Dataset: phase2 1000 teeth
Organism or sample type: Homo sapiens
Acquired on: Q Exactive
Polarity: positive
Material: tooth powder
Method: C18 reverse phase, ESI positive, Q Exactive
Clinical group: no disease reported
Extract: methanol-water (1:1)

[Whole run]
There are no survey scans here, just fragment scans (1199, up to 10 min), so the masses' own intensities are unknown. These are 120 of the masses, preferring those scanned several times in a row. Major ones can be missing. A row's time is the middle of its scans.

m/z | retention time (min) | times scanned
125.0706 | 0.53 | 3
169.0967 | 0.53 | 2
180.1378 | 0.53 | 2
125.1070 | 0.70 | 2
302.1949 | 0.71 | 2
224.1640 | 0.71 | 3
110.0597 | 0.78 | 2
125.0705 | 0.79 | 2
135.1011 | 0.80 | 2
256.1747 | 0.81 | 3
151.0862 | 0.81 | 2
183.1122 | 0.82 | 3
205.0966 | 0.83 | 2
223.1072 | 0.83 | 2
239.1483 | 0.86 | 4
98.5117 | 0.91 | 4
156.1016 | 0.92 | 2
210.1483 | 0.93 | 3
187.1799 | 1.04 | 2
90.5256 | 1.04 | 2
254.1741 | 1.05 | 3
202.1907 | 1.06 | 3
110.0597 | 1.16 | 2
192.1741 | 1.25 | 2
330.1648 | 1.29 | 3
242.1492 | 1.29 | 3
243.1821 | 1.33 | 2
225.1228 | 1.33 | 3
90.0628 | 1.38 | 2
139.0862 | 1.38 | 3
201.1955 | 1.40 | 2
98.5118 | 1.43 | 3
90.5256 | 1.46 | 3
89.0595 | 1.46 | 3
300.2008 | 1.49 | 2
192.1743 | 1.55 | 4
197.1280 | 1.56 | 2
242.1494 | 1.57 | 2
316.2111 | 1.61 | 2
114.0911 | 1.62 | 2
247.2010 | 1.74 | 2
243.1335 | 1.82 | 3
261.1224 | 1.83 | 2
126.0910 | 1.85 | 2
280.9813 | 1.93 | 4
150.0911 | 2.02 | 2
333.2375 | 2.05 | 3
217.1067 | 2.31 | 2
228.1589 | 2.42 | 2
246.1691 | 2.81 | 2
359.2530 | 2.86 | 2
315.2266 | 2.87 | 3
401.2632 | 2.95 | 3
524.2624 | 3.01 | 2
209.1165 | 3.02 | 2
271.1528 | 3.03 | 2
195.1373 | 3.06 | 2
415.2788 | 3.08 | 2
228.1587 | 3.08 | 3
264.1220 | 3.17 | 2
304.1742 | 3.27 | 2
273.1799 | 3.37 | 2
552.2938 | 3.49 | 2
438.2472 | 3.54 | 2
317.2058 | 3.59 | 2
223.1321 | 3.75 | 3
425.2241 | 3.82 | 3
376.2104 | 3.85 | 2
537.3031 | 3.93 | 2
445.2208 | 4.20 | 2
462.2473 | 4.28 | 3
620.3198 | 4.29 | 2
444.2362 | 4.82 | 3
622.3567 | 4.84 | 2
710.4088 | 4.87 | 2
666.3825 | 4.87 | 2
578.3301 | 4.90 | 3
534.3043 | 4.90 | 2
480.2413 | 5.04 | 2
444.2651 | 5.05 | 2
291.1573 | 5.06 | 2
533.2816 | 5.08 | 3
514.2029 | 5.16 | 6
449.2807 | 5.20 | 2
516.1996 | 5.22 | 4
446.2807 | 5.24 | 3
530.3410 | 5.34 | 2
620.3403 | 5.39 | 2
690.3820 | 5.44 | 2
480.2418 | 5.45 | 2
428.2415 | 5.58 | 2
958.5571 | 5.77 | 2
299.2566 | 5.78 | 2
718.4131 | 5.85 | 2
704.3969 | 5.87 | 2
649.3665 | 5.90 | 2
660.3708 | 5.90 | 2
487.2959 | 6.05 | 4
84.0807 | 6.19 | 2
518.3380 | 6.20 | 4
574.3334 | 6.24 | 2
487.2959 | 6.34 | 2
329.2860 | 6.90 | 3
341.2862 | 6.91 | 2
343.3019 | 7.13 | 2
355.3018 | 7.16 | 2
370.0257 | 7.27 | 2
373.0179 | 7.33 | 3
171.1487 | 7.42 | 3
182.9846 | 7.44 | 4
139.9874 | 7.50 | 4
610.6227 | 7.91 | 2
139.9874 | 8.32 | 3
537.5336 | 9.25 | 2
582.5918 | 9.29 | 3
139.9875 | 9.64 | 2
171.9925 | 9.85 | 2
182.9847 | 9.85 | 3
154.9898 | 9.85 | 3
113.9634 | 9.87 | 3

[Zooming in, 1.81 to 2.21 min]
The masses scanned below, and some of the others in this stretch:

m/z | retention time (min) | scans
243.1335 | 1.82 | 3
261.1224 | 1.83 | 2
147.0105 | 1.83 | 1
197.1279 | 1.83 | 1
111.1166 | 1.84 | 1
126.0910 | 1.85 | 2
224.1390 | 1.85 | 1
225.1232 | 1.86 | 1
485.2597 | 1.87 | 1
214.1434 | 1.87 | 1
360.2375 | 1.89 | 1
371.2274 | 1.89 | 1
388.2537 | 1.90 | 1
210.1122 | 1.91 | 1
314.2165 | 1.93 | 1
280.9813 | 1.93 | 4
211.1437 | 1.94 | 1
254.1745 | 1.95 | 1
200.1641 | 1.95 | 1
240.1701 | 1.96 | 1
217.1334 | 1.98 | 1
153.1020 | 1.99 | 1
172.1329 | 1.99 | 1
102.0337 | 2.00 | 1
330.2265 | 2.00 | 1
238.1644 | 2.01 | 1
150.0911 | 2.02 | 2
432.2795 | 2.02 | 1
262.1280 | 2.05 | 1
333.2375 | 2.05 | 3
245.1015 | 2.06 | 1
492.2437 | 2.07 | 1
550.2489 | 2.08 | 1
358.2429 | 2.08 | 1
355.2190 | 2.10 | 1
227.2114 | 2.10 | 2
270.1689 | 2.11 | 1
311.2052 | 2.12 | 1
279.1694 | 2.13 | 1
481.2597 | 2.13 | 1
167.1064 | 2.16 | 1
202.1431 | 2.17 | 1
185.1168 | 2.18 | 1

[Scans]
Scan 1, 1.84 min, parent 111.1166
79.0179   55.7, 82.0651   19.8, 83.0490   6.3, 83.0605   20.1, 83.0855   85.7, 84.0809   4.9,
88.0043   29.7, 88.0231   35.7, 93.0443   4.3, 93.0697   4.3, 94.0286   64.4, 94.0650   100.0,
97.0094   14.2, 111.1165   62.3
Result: Composition C8H15+; not identified further. This scan alone may not settle the call.

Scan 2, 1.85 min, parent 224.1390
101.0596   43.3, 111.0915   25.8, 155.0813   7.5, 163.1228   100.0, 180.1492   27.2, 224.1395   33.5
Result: Composition C11H18N3O2+; not identified further. This scan alone may not settle the call.
Assigned peaks:
- 224.1395 precursor
- 180.1492 C10H18N3+ (loss of CO2)
- 163.1228 C10H15N2+ (loss of CH3NO2)
- 155.0813 C7H11N2O2+ (loss of C4H7N)
- 111.0915 C6H11N2+ (loss of C5H7NO2)
- 101.0596 C5H9O2+ (loss of C6H9N3)

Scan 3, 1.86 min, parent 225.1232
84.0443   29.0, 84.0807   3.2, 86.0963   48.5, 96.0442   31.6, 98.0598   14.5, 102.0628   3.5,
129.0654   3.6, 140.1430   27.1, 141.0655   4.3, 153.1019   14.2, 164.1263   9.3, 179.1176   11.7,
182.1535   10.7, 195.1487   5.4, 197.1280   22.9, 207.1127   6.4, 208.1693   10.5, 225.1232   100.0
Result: Ion formula probably C11H17N2O3+.
Assigned peaks:
- 225.1232 precursor
- 207.1127 C11H15N2O2+ (loss of H2O)
- 197.1280 C10H17N2O2+ (loss of CO)
- 179.1176 C10H15N2O+ (loss of CH2O2)
- 153.1019 C8H13N2O+ (loss of C3H4O2)
- 141.0655 C6H9N2O2+ (loss of C5H8O)
- 129.0654 C5H9N2O2+ (loss of C6H8O)
- 98.0598 C5H8NO+ (loss of C6H9NO2)
- 96.0442 C5H6NO+ (loss of C6H11NO2)
- 86.0963 C5H12N+ (loss of C6H5NO3)
- 84.0807 C5H10N+ (loss of C6H7NO3)
- 84.0443 C4H6NO+ (loss of C7H11NO2)

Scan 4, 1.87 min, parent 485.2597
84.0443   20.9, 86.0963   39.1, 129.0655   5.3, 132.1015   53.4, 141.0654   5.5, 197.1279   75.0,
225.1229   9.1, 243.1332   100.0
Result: Ion formula probably C22H37N4O8+.
Assigned peaks:
- 243.1332 C11H19N2O4+
- 225.1229 C11H17N2O3+
- 197.1279 C10H17N2O2+
- 141.0654 C6H9N2O2+
- 132.1015 C6H14NO2+
- 129.0655 C5H9N2O2+
- 86.0963 C5H12N+
- 84.0443 C4H6NO+

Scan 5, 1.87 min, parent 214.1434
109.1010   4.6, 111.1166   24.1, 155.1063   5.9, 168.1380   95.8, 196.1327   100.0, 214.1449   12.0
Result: Ion C11H20NO3+, likely [M+H]+ of C11H19NO3; structure open.
Assigned peaks:
- 214.1449 precursor
- 196.1327 C11H18NO2+ (loss of H2O)
- 168.1380 C10H18NO+ (loss of CH2O2)
- 155.1063 C9H15O2+ (loss of C2H5NO)
- 111.1166 C8H15+ (loss of C3H5NO3)
- 109.1010 C8H13+ (loss of C3H7NO3)
Possible structures for C11H19NO3 [M+H]+ (probability):
- CNC(=O)C1CCC(C)(C(=O)O)C1(C)C: 0.10
- CNC(=O)C1(C)CCC(C(=O)O)C1(C)C: 0.04
- none of these: 0.86

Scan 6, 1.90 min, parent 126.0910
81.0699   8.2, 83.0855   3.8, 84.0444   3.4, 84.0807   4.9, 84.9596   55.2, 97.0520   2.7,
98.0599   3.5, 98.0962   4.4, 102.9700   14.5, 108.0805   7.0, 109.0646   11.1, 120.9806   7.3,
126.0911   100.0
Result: Composition C7H12NO+; not identified further.

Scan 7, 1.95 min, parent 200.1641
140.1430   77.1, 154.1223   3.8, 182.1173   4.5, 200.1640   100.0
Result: Ion C11H22NO2+, likely [M+H]+ of C11H21NO2; structure open.
Assigned peaks:
- 200.1640 precursor
- 154.1223 C9H16NO+ (loss of C2H6O)
- 140.1430 C9H18N+ (loss of C2H4O2)
Possible structures for C11H21NO2 [M+H]+ (probability):
- 3-(oct-2-enylamino)propanoic acid, CCCCCC=CCNCCC(=O)O: 0.17
- none of these: 0.83

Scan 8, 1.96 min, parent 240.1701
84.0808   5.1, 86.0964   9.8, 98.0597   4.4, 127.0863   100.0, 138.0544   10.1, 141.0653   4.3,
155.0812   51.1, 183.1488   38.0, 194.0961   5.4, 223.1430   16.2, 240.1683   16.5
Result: Composition C12H22N3O2+; not identified further.
Assigned peaks:
- 240.1683 precursor
- 223.1430 C12H19N2O2+ (loss of NH3)
- 183.1488 C10H19N2O+ (loss of C2H3NO)
- 155.0812 C7H11N2O2+ (loss of C5H11N)
- 141.0653 C6H9N2O2+ (loss of C6H13N)
- 138.0544 C7H8NO2+ (loss of C5H14N2)
- 127.0863 C6H11N2O+ (loss of C6H11NO)
- 98.0597 C5H8NO+ (loss of C7H14N2O)
- 86.0964 C5H12N+ (loss of C7H10N2O2)
- 84.0808 C5H10N+ (loss of C7H12N2O2)

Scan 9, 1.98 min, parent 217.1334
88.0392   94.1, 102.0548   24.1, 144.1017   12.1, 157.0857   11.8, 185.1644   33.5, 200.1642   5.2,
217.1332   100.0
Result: Ion formula probably C13H17N2O+. This scan alone may not settle the call.

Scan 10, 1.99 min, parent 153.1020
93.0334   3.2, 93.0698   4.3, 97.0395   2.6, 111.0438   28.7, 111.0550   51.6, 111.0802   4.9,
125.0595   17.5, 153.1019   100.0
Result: Composition C8H13N2O+; not identified further.
Assigned peaks:
- 153.1019 precursor
- 111.0802 C7H11O+ (loss of CH2N2)
- 111.0550 C5H7N2O+ (loss of C3H6)
- 97.0395 C4H5N2O+ (loss of C4H8)
- 93.0698 C7H9+ (loss of CH4N2O)
- 93.0334 C6H5O+ (loss of C2H8N2)

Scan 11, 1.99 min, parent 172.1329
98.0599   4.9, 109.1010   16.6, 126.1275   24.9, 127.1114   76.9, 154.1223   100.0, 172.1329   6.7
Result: Ion C9H18NO2+, likely [M+H]+ of C9H17NO2; structure open.
Assigned peaks:
- 172.1329 precursor
- 154.1223 C9H16NO+ (loss of H2O)
- 127.1114 C8H15O+ (loss of CH3NO)
- 126.1275 C8H16N+ (loss of CH2O2)
- 109.1010 C8H13+ (loss of CH5NO2)
- 98.0599 C5H8NO+ (loss of C4H10O)

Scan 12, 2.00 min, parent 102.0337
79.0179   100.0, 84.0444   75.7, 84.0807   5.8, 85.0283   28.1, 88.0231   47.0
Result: Not annotated.

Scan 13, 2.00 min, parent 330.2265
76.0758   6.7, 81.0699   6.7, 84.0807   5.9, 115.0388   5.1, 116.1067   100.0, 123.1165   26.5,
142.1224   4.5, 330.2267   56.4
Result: Ion C17H32NO5+, likely [M+H]+ of C17H31NO5; structure open.
Assigned peaks:
- 330.2267 precursor
- 142.1224 C8H16NO+ (loss of C9H16O4)
- 123.1165 C9H15+
- 116.1067 C6H14NO+
- 115.0388 C5H7O3+
- 84.0807 C5H10N+
- 81.0699 C6H9+
- 76.0758 C3H10NO+
Possible structures for C17H31NO5 [M+H]+ (probability):
- COCCN1C(C)(C)CC(OC(=O)CCCC(=O)O)CC1(C)C (in silico): 0.09
- COCCN1C(C)(C)CC(OC(=O)CCC(=O)OC)CC1(C)C (in silico): 0.06
- none of these: 0.85

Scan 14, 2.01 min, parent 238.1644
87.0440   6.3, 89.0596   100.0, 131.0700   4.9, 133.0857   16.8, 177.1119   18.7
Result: Composition C10H24NO5+; not identified further.
Assigned peaks:
- 177.1119 C8H17O4+ (loss of C2H7NO)
- 133.0857 C6H13O3+ (loss of C4H11NO2)
- 89.0596 C4H9O2+ (loss of C6H15NO3)
- 87.0440 C4H7O2+

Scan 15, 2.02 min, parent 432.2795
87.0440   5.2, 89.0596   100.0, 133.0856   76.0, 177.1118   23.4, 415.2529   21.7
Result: Likely Nonaethylene glycol, OCCOCCOCCOCCOCCOCCOCCOCCOCCO (C18H38O10, [M+NH4]+).
Assigned peaks:
- 415.2529 C18H39O10+ (loss of NH3)
- 177.1118 C8H17O4+ (piece *CCOCCOCCOCCO)
- 133.0856 C6H13O3+ (piece *CCOCCOCCO)
- 89.0596 C4H9O2+ (piece *CCOCCO)
- 87.0440 C4H7O2+
Possible structures for C18H38O10 [M+NH4]+ (probability):
- Nonaethylene glycol, OCCOCCOCCOCCOCCOCCOCCOCCOCCO: 0.88
- none of these: 0.12

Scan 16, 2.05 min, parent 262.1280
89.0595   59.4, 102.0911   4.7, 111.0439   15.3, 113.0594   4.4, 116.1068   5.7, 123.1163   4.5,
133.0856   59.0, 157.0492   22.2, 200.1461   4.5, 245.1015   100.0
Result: Composition C11H20NO6+; not identified further.
Assigned peaks:
- 245.1015 C11H17O6+ (loss of NH3)
- 157.0492 C7H9O4+ (loss of C4H11NO2)
- 133.0856 C6H13O3+ (loss of C5H7NO3)
- 123.1163 C9H15+ (loss of C2H5NO6)
- 113.0594 C6H9O2+ (loss of C5H11NO4)
- 111.0439 C6H7O2+ (loss of C5H13NO4)
- 89.0595 C4H9O2+ (loss of C7H11NO4)

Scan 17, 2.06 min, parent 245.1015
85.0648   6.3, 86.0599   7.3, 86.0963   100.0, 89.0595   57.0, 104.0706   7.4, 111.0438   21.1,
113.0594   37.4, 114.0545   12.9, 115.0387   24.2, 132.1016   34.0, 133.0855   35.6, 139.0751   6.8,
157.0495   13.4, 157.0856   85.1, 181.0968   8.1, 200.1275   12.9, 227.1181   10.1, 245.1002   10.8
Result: Neutral losses: C5H8O4 to 113.0594. Fragments with one fitting formula: 157.0856 C8H13O3+, 133.0855 C6H13O3+, 115.0387 C5H7O3+, 114.0545 C5H8NO2+, 113.0594 C6H9O2+, 111.0438 C6H7O2+, 104.0706 C4H10NO2+, 89.0595 C4H9O2+, 86.0963 C5H12N+, 86.0599 C4H8NO+, 85.0648 C5H9O+.

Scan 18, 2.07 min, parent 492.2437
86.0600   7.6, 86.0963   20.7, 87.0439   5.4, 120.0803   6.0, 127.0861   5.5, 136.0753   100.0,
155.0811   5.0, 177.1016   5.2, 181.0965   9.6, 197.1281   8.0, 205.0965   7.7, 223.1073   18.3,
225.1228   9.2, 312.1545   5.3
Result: Ion C23H34N5O7+, likely [M+H]+ of C23H33N5O7; structure open. This scan alone may not settle the call.
Assigned peaks:
- 312.1545 C14H22N3O5+ (loss of C9H12N2O2)
- 225.1228 C11H17N2O3+
- 223.1073 C11H15N2O3+
- 205.0965 C11H13N2O2+
- 197.1281 C10H17N2O2+
- 181.0965 C9H13N2O2+
- 177.1016 C10H13N2O+
- 155.0811 C7H11N2O2+
- 136.0753 C8H10NO+
- 127.0861 C6H11N2O+
- 120.0803 C8H10N+
- 87.0439 C4H7O2+
- 86.0963 C5H12N+
- 86.0600 C4H8NO+
Possible structures for C23H33N5O7 [M+H]+ (probability):
- CC(C)CC(NC(=O)C1CCC(=O)N1)C(=O)NC(CO)C(=O)NC(Cc1ccc(O)cc1)C(N)=O (in silico): 0.11
- none of these: 0.89

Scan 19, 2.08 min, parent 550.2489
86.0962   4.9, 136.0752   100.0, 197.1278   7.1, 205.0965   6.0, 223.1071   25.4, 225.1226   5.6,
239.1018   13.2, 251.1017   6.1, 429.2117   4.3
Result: Ion C25H36N5O9+, likely [M+H]+ of C25H35N5O9; structure open.
Assigned peaks:
- 251.1017 C12H15N2O4+
- 239.1018 C11H15N2O4+
- 225.1226 C11H17N2O3+
- 223.1071 C11H15N2O3+
- 205.0965 C11H13N2O2+
- 197.1278 C10H17N2O2+
- 136.0752 C8H10NO+
- 86.0962 C5H12N+
Possible structures for C25H35N5O9 [M+H]+ (probability):
- CC(C)CC(NC(=O)C1CCC(=O)N1)C(=O)NC(CO)C(=O)NC(Cc1ccc(O)cc1)C(=O)NCC(=O)O (in silico): 0.12
- CCC(C)C(NC(=O)C1CCC(=O)N1)C(=O)NC(CO)C(=O)NC(Cc1ccc(O)cc1)C(=O)NCC(=O)O (in silico): 0.04
- none of these: 0.84

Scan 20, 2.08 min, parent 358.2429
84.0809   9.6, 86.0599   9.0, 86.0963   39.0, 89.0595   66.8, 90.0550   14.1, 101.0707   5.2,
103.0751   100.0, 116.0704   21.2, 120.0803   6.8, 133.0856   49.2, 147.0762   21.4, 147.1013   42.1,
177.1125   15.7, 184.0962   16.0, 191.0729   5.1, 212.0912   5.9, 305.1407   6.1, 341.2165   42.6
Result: Composition C15H36NO8+; not identified further.
Assigned peaks:
- 341.2165 C15H33O8+ (loss of NH3)
- 184.0962 C9H14NO3+
- 177.1125 C8H17O4+
- 147.1013 C7H15O3+
- 133.0856 C6H13O3+
- 103.0751 C5H11O2+
- 89.0595 C4H9O2+

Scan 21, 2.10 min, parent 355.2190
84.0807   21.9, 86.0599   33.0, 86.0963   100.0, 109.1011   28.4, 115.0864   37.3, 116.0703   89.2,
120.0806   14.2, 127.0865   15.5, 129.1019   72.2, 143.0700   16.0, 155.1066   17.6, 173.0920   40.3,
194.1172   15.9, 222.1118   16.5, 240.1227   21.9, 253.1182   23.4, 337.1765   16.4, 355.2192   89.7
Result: Ion C16H32N2NaO5+, likely [M+Na]+ of C16H32N2O5; structure open. Class: Carboxylic acids and derivatives. Another ion of the same compound would help confirm this.
Assigned peaks:
- 355.2192 precursor
- 194.1172 C11H16NO2+
- 173.0920 C7H13N2O3+ (loss of C9H19NaO2)
- 155.1066 C9H15O2+
- 143.0700 C7H11O3+
- 129.1019 C6H13N2O+
- 127.0865 C6H11N2O+
- 120.0806 C8H10N+
- 116.0703 C5H10NO2+
- 115.0864 C5H11N2O+
- 109.1011 C8H13+
- 86.0963 C5H12N+
- 86.0599 C4H8NO+
- 84.0807 C5H10N+

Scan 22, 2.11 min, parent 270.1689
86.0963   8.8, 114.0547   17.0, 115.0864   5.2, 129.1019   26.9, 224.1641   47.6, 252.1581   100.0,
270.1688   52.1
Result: Likely CC1(C(=O)O)CCC(C(=O)N2CCOCC2)C1(C)C (C14H23NO4, [M+H]+).
Assigned peaks:
- 270.1688 precursor
- 252.1581 C14H22NO3+ (loss of H2O)
- 224.1641 C13H22NO2+ (loss of CH2O2)
- 114.0547 C5H8NO2+ (piece *C(=O)N1CCOCC1)
- 86.0963 C5H12N+ (loss of C9H12O4)
Possible structures for C14H23NO4 [M+H]+ (probability):
- CC1(C(=O)O)CCC(C(=O)N2CCOCC2)C1(C)C: 0.80
- none of these: 0.20

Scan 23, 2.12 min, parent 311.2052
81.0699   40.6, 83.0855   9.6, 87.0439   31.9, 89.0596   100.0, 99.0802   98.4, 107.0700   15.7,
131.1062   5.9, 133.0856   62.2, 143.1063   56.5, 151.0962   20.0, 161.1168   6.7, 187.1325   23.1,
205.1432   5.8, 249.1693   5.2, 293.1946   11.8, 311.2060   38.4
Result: Ion C14H31O7+, likely [M+H]+ of C14H30O7; structure open.
Assigned peaks:
- 311.2060 precursor
- 293.1946 C14H29O6+ (loss of H2O)
- 249.1693 C12H25O5+ (loss of C2H6O2)
- 205.1432 C10H21O4+ (loss of C4H10O3)
- 161.1168 C8H17O3+ (loss of C6H14O4)
- 151.0962 C6H15O4+ (loss of C8H16O3)
- 143.1063 C8H15O2+
- 133.0856 C6H13O3+ (loss of C8H18O4)
- 131.1062 C7H15O2+ (loss of C7H16O5)
- 107.0700 C4H11O3+
- 99.0802 C6H11O+
- 89.0596 C4H9O2+
- 87.0439 C4H7O2+
- 83.0855 C6H11+
- 81.0699 C6H9+

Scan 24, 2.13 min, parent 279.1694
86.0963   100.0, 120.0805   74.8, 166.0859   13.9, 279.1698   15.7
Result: [M+H]+ of C15H22N2O3; a weak lead is H-Leu-Phe-OH, CC(C)CC(N)C(=O)NC(Cc1ccccc1)C(=O)O or something close to it.
Assigned peaks:
- 279.1698 precursor
- 166.0859 C9H12NO2+ (loss of C6H11NO)
- 120.0805 C8H10N+ (loss of C7H13NO3)
- 86.0963 C5H12N+ (loss of C10H11NO3)

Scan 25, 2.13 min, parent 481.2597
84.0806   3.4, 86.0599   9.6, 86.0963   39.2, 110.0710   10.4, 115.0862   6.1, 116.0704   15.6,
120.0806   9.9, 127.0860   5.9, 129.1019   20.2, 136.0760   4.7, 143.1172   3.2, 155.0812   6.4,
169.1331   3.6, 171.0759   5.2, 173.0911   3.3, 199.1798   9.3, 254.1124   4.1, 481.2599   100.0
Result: Tentative formulas, best first: C18H37N6O9+, score 0.08. Fragments with one fitting formula: 173.0911 C7H13N2O3+, 171.0759 C7H11N2O3+, 169.1331 C9H17N2O+, 155.0812 C7H11N2O2+, 143.1172 C7H15N2O+, 136.0760 C8H10NO+, 129.1019 C6H13N2O+, 127.0860 C6H11N2O+, 120.0806 C8H10N+, 116.0704 C5H10NO2+, 115.0862 C5H11N2O+, 110.0710 C5H8N3+, 86.0963 C5H12N+, 86.0599 C4H8NO+, 84.0806 C5H10N+.

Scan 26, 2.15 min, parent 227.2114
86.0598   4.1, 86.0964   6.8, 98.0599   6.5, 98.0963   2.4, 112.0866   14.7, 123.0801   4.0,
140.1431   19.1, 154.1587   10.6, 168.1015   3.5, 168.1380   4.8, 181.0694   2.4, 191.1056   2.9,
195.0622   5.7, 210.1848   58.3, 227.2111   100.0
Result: Ion C13H27N2O+, likely [M+H]+ of C13H26N2O; structure open.
Assigned peaks:
- 227.2111 precursor
- 210.1848 C13H24NO+ (loss of NH3)
- 168.1380 C10H18NO+ (loss of C3H9N)
- 154.1587 C10H20N+ (loss of C3H7NO)
- 140.1431 C9H18N+ (loss of C4H9NO)
- 123.0801 C8H11O+
- 98.0963 C6H12N+ (loss of C7H15NO)
- 98.0599 C5H8NO+ (loss of C8H19N)
- 86.0964 C5H12N+ (loss of C8H15NO)
- 86.0598 C4H8NO+ (loss of C9H19N)

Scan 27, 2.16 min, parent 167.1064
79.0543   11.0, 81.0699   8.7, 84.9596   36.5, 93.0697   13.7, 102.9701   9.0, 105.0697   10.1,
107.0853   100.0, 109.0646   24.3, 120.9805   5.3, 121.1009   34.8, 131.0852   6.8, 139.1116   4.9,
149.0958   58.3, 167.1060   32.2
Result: Composition C10H15O2+; not identified further. May be an in-source fragment.
Assigned peaks:
- 167.1060 precursor
- 149.0958 C10H13O+ (loss of H2O)
- 139.1116 C9H15O+ (loss of CO)
- 131.0852 C10H11+ (loss of 2 H2O)
- 121.1009 C9H13+ (loss of CH2O2)
- 109.0646 C7H9O+ (loss of C3H6O)
- 107.0853 C8H11+ (loss of C2H4O2)
- 105.0697 C8H9+ (loss of C2H6O2)
- 93.0697 C7H9+ (loss of C3H6O2)
- 81.0699 C6H9+ (loss of C4H6O2)
- 79.0543 C6H7+ (loss of C4H8O2)

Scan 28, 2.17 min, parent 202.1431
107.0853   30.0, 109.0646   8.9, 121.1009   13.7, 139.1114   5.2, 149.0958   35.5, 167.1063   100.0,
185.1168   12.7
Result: Ion C10H20NO3+, likely [M+NH4]+ of C10H16O3; structure open.
Assigned peaks:
- 185.1168 C10H17O3+ (loss of NH3)
- 167.1063 C10H15O2+ (loss of H2O + NH3)
- 149.0958 C10H13O+ (loss of 2 H2O + NH3)
- 139.1114 C9H15O+ (loss of CH5NO2)
- 121.1009 C9H13+
- 109.0646 C7H9O+
- 107.0853 C8H11+
Possible structures for C10H16O3 [M+NH4]+ (probability):
- CC(=O)CCCCC1CCC(=O)O1 (in silico): 0.17
- CC(=O)CCC1CC(=O)OC1(C)C: 0.03
- 6,6-dimethyl-5-(2-oxopropyl)oxan-2-one, CC(=O)CC1CCC(=O)OC1(C)C: 0.03
- none of these: 0.77

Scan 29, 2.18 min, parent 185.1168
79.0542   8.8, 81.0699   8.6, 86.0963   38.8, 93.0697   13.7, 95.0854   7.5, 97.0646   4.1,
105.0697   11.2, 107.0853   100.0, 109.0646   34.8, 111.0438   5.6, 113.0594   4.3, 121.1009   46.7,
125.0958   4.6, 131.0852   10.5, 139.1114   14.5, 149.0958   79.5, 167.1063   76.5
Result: Elutes with scan 28, and together they fit one molecule, C10H16O3, as [M+NH4]+ there and [M+H]+ here. From this scan alone: Neutral losses: H2O to 167.1063, 2 H2O to 149.0958, CH2O2 to 139.1114, CH2O2 + H2O to 121.1009. Fragments with one fitting formula: 139.1114 C9H15O+, 121.1009 C9H13+, 111.0438 C6H7O2+, 109.0646 C7H9O+, 107.0853 C8H11+, 95.0854 C7H11+, 93.0697 C7H9+, 81.0699 C6H9+, 79.0542 C6H7+.

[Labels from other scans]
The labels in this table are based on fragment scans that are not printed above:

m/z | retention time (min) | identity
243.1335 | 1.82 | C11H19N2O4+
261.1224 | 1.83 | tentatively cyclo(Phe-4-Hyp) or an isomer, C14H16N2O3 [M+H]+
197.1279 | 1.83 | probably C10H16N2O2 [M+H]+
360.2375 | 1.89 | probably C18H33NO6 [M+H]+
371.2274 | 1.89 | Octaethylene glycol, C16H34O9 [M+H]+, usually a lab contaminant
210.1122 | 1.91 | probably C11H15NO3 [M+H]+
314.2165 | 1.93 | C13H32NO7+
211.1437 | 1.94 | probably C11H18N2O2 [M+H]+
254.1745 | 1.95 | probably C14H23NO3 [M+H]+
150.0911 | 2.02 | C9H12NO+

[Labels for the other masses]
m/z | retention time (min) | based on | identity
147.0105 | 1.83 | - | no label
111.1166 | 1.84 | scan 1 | probably C8H15+
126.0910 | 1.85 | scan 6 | probably C7H12NO+
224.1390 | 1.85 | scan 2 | probably C11H18N3O2+
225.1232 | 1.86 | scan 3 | tentatively C11H17N2O3+
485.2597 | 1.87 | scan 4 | tentatively C22H37N4O8+
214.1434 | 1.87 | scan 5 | probably C11H19NO3 [M+H]+
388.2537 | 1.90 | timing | probably [M+NH4]+ of the molecule that gives 371.2274 (Octaethylene glycol), usually a lab contaminant
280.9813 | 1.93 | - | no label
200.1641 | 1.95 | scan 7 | probably C11H21NO2 [M+H]+
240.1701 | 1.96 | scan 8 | C12H22N3O2+
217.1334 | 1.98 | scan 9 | tentatively C13H17N2O+
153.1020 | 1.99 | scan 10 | C8H13N2O+
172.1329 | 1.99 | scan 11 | probably C9H17NO2 [M+H]+
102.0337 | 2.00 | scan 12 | no label
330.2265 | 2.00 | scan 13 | probably C17H31NO5 [M+H]+
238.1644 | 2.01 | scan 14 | C10H24NO5+
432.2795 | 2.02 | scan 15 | likely Nonaethylene glycol, C18H38O10 [M+NH4]+, usually a lab contaminant
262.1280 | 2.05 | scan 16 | C11H20NO6+
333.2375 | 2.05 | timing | probably [M+H]+ of the molecule that gives 355.2190 (C16H32N2O5)
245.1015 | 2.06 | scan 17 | no label
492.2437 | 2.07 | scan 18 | probably C23H33N5O7 [M+H]+
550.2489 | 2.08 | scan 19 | probably C25H35N5O9 [M+H]+
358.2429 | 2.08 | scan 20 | C15H36NO8+
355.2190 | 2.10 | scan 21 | probably C16H32N2O5 [M+Na]+
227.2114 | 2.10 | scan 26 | probably C13H26N2O [M+H]+
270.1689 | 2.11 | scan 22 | likely CC1(C(=O)O)CCC(C(=O)N2CCOCC2)C1(C)C, C14H23NO4 [M+H]+
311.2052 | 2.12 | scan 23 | probably C14H30O7 [M+H]+
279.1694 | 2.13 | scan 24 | tentatively H-Leu-Phe-OH or an isomer, C15H22N2O3 [M+H]+
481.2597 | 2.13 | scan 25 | no label
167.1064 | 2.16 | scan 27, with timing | probably [M+H-H2O]+ of the molecule that gives 202.1431 (C10H16O3)
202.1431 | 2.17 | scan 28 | probably C10H16O3 [M+NH4]+
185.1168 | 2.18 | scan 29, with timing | probably [M+H]+ of the molecule that gives 202.1431 (C10H16O3)

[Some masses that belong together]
- At 1.89 min, 2 masses probably come from one molecule, Octaethylene glycol (C16H34O9), usually a lab contaminant: 371.2274 [M+H]+ and 388.2537 [M+NH4]+.
- At 2.10 min, 2 masses probably come from one molecule, C16H32N2O5: 355.2190 [M+Na]+ and 333.2375 [M+H]+.
- At 2.17 min, 3 masses probably come from one molecule, C10H16O3: 202.1431 [M+NH4]+, 185.1168 [M+H]+ and 167.1064 [M+H-H2O]+.